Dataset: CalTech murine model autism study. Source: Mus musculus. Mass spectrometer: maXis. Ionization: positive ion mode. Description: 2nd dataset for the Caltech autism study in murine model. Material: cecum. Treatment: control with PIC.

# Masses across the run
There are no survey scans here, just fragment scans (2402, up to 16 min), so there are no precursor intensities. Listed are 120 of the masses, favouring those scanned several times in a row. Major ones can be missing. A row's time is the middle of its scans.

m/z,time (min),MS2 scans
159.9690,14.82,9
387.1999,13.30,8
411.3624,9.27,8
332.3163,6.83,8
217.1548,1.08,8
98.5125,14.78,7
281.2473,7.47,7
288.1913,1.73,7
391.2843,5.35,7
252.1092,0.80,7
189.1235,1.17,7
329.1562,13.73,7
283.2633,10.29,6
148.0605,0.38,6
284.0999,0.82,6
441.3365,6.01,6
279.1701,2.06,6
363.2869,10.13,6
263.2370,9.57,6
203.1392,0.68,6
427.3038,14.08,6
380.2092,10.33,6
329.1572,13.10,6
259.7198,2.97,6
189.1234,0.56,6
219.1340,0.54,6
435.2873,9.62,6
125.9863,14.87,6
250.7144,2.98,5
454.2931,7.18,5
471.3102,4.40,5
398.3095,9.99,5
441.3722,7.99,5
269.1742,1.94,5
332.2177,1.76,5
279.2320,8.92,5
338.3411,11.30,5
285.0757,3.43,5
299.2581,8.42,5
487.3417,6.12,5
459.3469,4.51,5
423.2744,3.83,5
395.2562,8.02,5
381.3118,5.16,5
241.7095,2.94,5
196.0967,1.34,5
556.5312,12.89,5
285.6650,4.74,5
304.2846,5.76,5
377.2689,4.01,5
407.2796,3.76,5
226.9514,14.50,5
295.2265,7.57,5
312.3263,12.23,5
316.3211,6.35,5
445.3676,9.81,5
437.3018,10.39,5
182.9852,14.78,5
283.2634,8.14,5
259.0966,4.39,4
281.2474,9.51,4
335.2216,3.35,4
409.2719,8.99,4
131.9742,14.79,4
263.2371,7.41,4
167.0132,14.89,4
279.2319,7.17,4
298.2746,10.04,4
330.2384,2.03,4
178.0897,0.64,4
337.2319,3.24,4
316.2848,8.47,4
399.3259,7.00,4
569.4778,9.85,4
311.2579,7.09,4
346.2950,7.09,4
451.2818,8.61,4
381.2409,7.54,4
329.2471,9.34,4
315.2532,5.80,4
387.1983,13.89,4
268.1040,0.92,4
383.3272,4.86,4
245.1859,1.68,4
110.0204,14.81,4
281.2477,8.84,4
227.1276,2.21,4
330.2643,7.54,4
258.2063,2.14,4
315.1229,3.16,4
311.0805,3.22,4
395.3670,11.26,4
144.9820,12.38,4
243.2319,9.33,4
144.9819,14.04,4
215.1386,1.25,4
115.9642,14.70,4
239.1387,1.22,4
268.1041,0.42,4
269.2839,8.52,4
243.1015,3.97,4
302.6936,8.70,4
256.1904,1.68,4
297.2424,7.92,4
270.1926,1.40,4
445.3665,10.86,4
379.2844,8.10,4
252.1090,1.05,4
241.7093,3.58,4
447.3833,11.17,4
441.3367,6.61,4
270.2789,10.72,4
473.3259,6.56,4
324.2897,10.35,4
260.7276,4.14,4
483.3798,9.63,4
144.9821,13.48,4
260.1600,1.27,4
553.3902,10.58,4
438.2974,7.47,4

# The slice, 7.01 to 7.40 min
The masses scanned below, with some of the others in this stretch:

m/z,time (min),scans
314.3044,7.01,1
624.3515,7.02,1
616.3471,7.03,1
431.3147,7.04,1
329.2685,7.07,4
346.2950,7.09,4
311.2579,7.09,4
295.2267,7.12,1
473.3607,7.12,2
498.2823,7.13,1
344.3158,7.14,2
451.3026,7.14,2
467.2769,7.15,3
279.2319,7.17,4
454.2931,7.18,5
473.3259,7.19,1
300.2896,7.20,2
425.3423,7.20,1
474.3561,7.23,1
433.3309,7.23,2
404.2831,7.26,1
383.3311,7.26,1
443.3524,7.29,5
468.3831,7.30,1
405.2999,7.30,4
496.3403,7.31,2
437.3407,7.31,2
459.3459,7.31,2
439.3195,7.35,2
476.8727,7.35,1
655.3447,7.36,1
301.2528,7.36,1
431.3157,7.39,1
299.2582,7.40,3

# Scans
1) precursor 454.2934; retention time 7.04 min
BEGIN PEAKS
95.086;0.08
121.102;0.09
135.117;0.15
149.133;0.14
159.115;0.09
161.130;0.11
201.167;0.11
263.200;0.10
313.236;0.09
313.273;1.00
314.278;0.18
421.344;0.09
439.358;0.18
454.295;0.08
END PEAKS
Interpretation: Fragment formulas: 313.273 C19H37O3+, 149.133 C11H17+, 135.117 C10H15+. LPE 16:0, C21H44NO7P, [M+H]+; lysophosphatidylethanolamine by its class-specific fragments.

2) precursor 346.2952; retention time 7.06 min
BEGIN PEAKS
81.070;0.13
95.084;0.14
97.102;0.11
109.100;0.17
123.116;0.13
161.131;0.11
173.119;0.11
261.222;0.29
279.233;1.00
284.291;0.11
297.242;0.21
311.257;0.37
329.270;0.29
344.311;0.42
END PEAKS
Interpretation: Assigned product ions: 329.270 C19H37O4+, 311.257 C19H35O3+, 297.242 C18H33O3+, 279.233 C18H31O2+, 261.222 C18H29O+, 109.100 C8H13+. Ion C19H40NO4+, likely [M+NH4]+ of C19H36O4; structure open.

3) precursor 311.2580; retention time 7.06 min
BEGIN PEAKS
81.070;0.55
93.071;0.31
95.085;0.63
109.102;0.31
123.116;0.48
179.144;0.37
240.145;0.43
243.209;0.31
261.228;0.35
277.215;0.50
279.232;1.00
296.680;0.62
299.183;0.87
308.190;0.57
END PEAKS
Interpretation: Elutes with scan 2, and together they fit one molecule, C19H36O4, as [M+NH4]+ there and [M+H-H2O]+ here. That would make the ion C19H35O3+.

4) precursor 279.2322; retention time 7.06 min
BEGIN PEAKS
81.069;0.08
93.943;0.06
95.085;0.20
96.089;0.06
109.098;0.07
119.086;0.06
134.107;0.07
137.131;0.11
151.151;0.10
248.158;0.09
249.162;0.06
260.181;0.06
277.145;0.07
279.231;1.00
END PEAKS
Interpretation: Assigned ions: 95.085 C7H11+, 81.069 C6H9+. Composition C18H31O2+; not identified further.

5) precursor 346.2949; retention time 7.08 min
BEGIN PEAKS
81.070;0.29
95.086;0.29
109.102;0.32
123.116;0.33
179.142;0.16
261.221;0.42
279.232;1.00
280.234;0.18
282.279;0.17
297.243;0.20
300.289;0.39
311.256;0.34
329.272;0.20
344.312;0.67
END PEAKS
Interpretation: Peaks explained: 311.256 C19H35O3+, 300.289 C18H38NO2+, 279.232 C18H31O2+, 261.221 C18H29O+, 123.116 C9H15+, 109.102 C8H13+. Composition C19H40NO4+; not identified further.

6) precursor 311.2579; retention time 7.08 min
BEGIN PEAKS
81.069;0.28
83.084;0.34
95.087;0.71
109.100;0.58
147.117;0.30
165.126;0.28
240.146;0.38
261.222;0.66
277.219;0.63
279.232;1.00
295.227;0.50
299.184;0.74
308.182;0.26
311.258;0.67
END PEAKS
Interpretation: Appears at about the same time as scan 2, and the two masses fit one molecule, C19H36O4, as [M+NH4]+ there and [M+H-H2O]+ here. So this ion is probably C19H35O3+.

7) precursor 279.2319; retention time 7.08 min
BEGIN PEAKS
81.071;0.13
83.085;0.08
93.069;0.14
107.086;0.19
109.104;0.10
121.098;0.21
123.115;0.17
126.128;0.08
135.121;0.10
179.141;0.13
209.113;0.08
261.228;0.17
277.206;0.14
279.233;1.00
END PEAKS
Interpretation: Assigned product ions: 107.086 C8H11+, 93.069 C7H9+, 81.071 C6H9+. Composition C18H31O2+; not identified further.

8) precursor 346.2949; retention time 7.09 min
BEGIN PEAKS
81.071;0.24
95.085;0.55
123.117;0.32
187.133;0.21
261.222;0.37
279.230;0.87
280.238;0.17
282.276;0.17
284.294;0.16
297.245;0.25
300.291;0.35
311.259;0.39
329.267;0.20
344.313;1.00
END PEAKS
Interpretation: Precursor loses NH3 to 329.267, H2O + NH3 to 311.259, CH2O2 to 300.291. Fragment formulas: 311.259 C19H35O3+, 300.291 C18H38NO2+, 279.230 C18H31O2+, 261.222 C18H29O+, 123.117 C9H15+, 95.085 C7H11+. Composition C19H40NO4+; not identified further.

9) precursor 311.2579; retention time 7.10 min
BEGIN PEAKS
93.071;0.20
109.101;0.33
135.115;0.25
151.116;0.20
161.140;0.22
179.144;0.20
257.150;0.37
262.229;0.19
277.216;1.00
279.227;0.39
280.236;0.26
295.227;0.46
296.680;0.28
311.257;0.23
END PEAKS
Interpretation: Elutes with scan 2, and together they fit one molecule, C19H36O4, as [M+NH4]+ there and [M+H-H2O]+ here. The ion is then C19H35O3+.

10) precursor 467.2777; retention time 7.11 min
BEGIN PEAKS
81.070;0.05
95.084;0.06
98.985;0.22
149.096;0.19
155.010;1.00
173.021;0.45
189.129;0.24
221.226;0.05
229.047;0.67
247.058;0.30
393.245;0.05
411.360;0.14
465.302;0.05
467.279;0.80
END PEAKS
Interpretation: Fragment formulas: 229.047 C6H14O7P+, 155.010 C3H8O5P+. Tentatively the lipid LPG O-16:2 (C22H43O8P, [M+H]+).

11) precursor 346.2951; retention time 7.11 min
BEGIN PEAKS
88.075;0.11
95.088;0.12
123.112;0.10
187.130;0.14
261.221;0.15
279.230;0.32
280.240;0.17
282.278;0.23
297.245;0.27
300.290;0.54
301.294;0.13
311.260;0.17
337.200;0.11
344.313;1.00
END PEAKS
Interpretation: Precursor loses H2O + NH3 to 311.260, CH2O2 to 300.290, CH2O2 + H2O to 282.278. Fragments: 300.290 C18H38NO2+, 282.278 C18H36NO+, 279.230 C18H31O2+. Ion formula probably C19H40NO4+.

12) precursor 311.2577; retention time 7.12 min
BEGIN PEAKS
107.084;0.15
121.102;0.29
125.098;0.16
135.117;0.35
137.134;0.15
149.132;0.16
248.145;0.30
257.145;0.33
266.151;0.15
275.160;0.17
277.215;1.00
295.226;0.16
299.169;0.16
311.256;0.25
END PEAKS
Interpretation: Elutes with scan 2, and together they fit one molecule, C19H36O4, as [M+NH4]+ there and [M+H-H2O]+ here. That would make the ion C19H35O3+.

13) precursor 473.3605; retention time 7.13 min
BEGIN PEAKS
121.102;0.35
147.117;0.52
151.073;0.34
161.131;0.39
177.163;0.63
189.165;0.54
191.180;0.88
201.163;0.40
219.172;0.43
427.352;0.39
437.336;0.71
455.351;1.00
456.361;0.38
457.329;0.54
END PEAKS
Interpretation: Assigned product ions: 455.351 C30H47O3+, 191.180 C14H23+, 177.163 C13H21+. Composition C30H49O4+; not identified further. Class: Prenol lipids.

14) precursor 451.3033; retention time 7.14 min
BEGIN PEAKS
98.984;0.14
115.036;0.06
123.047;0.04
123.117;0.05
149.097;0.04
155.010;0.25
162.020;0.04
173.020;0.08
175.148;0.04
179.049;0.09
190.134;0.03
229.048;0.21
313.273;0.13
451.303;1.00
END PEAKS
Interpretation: Fragments with one fitting formula: 149.097 C10H13O+, 123.117 C9H15+. No confident formula. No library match.

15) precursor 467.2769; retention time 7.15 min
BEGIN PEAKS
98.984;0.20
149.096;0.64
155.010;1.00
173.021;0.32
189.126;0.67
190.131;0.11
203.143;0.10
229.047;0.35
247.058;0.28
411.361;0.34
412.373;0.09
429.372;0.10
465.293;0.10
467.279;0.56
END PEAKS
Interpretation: Fragments: 189.126 C13H17O+, 155.010 C3H8O5P+, 149.096 C10H13O+. Tentatively the lipid LPG O-16:2 (C22H43O8P, [M+H]+).

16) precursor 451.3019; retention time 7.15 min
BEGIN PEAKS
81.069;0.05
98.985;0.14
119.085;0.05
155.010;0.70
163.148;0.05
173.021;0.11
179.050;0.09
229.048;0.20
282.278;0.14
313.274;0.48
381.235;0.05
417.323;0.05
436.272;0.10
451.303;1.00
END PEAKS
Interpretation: Fragments with one fitting formula: 163.148 C12H19+, 119.085 C9H11+. No confident formula. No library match.

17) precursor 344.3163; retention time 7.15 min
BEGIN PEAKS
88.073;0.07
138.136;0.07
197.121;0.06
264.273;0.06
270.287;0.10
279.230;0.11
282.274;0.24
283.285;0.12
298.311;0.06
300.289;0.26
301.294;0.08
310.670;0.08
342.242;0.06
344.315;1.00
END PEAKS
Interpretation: Precursor loses CH2O2 to 298.311. Peaks explained: 300.289 C18H38NO2+, 298.311 C19H40NO+. Composition C20H42NO3+; not identified further.

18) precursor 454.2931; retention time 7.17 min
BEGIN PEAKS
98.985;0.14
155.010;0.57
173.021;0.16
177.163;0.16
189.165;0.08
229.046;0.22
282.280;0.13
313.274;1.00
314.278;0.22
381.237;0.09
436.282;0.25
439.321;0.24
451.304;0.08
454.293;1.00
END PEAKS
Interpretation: Assigned ions: 313.274 C19H37O3+, 155.010 C3H8O5P+. LPE 16:0, C21H44NO7P, [M+H]+; lysophosphatidylethanolamine by its class-specific fragments.

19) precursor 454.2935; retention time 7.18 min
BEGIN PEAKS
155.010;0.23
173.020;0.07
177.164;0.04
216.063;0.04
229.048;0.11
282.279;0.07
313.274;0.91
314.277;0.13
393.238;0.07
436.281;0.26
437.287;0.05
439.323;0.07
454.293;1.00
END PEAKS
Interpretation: Assigned product ions: 436.281 C21H43NO6P+, 313.274 C19H37O3+, 173.020 C3H10O6P+, 155.010 C3H8O5P+. Fragments are those of a lysophosphatidylethanolamine. Mass fits LPE 16:0, C21H44NO7P, as [M+H]+.

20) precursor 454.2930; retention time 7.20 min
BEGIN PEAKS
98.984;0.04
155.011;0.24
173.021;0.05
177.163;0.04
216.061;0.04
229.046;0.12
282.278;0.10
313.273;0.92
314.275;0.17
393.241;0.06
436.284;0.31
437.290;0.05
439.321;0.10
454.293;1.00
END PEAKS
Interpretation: Assigned ions: 436.284 C21H43NO6P+, 313.273 C19H37O3+, 155.011 C3H8O5P+. Fragments are those of a lysophosphatidylethanolamine. Mass fits LPE 16:0, C21H44NO7P, as [M+H]+.

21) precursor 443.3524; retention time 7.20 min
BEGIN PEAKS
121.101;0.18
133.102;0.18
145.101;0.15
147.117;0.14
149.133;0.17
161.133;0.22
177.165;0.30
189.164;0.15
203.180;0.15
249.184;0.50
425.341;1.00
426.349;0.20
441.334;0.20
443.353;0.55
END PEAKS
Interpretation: Fragment formulas: 425.341 C29H45O2+, 249.184 C16H25O2+, 177.165 C13H21+, 161.133 C12H17+, 133.102 C10H13+, 121.101 C9H13+. Composition C29H47O3+; not identified further.

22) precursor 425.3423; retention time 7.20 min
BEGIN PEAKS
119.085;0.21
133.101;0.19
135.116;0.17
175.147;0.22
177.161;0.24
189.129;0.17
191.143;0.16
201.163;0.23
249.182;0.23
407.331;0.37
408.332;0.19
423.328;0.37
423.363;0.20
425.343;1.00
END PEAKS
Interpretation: Precursor loses H2O to 407.331. Fragments with one fitting formula: 133.101 C10H13+. No confident formula. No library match.

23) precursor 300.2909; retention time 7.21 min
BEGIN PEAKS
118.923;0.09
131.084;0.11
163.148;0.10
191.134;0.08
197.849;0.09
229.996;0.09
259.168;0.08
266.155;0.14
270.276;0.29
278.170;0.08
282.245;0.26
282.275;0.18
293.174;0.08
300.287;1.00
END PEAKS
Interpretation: Ion formula probably C18H38NO2+.

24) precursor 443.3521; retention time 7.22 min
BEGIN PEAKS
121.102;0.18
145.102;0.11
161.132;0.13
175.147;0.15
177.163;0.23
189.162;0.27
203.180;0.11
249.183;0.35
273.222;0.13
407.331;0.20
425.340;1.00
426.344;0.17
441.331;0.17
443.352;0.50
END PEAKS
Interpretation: Fragment formulas: 425.340 C29H45O2+, 249.183 C16H25O2+, 189.162 C14H21+, 177.163 C13H21+. Composition C29H47O3+; not identified further.

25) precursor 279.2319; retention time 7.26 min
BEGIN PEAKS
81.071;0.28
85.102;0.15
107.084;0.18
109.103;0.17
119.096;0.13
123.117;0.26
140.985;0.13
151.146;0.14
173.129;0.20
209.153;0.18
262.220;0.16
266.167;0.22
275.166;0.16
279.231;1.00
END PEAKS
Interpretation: Assigned ions: 209.153 C13H21O2+, 123.117 C9H15+, 81.071 C6H9+. Ion formula probably C18H31O2+.

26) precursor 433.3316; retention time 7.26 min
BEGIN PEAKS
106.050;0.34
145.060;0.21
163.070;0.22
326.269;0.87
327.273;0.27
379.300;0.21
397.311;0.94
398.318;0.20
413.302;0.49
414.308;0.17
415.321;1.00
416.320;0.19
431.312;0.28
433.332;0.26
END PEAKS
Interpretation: Precursor loses H2O to 415.321, 2 H2O to 397.311, 3 H2O to 379.300. Fragment formulas: 415.321 C27H43O3+, 397.311 C27H41O2+, 379.300 C27H39O+. Composition C27H45O4+; not identified further.

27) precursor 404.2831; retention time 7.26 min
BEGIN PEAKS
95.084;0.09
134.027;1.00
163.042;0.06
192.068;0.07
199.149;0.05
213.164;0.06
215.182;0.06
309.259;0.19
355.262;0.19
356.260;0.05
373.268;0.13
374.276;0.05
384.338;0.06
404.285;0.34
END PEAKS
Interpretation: Peaks explained: 309.259 C20H37S+, 215.182 C13H27S+, 213.164 C16H21+, 199.149 C15H19+, 192.068 C7H14NO3S+, 134.027 C4H8NO2S+. Ion formula probably C21H42NO4S+.

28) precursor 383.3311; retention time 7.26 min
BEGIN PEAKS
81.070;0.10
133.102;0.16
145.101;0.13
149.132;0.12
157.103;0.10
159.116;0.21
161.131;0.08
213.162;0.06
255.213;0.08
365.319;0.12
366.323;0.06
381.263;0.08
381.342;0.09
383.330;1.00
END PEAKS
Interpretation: Assigned product ions: 159.116 C12H15+, 145.101 C11H13+, 133.102 C10H13+. Composition C27H43O+; not identified further. Class: Steroids and steroid derivatives.

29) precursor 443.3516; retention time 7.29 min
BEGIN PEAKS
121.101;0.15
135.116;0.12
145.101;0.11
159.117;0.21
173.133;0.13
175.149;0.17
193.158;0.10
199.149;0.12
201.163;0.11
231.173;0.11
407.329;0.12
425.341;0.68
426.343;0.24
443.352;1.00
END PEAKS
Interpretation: Assigned product ions: 425.341 C29H45O2+, 159.117 C12H15+. Composition C29H47O3+; not identified further.

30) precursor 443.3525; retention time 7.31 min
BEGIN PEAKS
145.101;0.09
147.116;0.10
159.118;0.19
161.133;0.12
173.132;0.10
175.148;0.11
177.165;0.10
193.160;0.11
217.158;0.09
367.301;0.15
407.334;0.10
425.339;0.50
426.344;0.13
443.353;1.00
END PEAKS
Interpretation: Precursor loses 2 H2O to 407.334. Assigned product ions: 425.339 C29H45O2+, 367.301 C26H39O+, 161.133 C12H17+. Ion C29H47O3+, likely [M+H]+ of C29H46O3; structure open.

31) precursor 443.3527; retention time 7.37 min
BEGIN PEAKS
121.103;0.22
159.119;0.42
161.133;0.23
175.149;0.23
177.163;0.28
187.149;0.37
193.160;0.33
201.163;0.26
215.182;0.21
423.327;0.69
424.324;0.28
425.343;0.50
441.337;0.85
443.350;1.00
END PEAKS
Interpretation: Precursor loses H2O to 425.343. Composition C29H47O3+; not identified further. This scan alone may not settle the call.

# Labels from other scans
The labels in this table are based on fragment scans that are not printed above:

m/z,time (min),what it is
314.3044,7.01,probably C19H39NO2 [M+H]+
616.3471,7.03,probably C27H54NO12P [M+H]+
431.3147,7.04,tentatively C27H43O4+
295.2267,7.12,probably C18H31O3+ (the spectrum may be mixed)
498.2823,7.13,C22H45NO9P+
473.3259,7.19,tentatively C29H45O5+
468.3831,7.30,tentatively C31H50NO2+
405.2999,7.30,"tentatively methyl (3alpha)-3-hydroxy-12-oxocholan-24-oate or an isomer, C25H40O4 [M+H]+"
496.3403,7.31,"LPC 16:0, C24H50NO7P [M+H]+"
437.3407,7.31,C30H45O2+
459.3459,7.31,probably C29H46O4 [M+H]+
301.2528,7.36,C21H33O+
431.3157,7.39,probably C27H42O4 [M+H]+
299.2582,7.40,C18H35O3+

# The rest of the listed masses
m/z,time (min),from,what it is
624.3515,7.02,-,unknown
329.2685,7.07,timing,probably [M+H]+ of the molecule that gives 346.2950 (C19H36O4)
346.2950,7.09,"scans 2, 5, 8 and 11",probably C19H36O4 [M+NH4]+
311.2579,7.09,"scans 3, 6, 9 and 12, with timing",probably [M+H-H2O]+ of the molecule that gives 346.2950 (C19H36O4)
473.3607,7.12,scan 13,C30H49O4+
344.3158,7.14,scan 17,probably C20H42NO3+
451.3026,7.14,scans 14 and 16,unknown
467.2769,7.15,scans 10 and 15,"tentatively LPG O-16:2, C22H43O8P [M+H]+"
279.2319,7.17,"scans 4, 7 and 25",probably C18H31O2+
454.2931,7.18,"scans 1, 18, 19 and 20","LPE 16:0, C21H44NO7P [M+H]+"
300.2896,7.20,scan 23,tentatively C18H38NO2+
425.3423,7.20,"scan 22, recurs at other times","unknown (perhaps background, or a peak's tail)"
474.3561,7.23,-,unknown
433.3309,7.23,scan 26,probably C27H45O4+
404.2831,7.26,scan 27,tentatively C21H42NO4S+
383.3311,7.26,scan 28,C27H43O+
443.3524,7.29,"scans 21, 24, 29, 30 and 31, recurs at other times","probably C29H46O3 [M+H]+ (perhaps background, or a peak's tail)"
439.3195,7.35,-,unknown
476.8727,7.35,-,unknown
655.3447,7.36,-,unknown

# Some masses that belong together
- At 7.09 min, 3 masses probably come from one molecule, C19H36O4: 346.2950 [M+NH4]+, 329.2685 [M+H]+ and 311.2579 [M+H-H2O]+.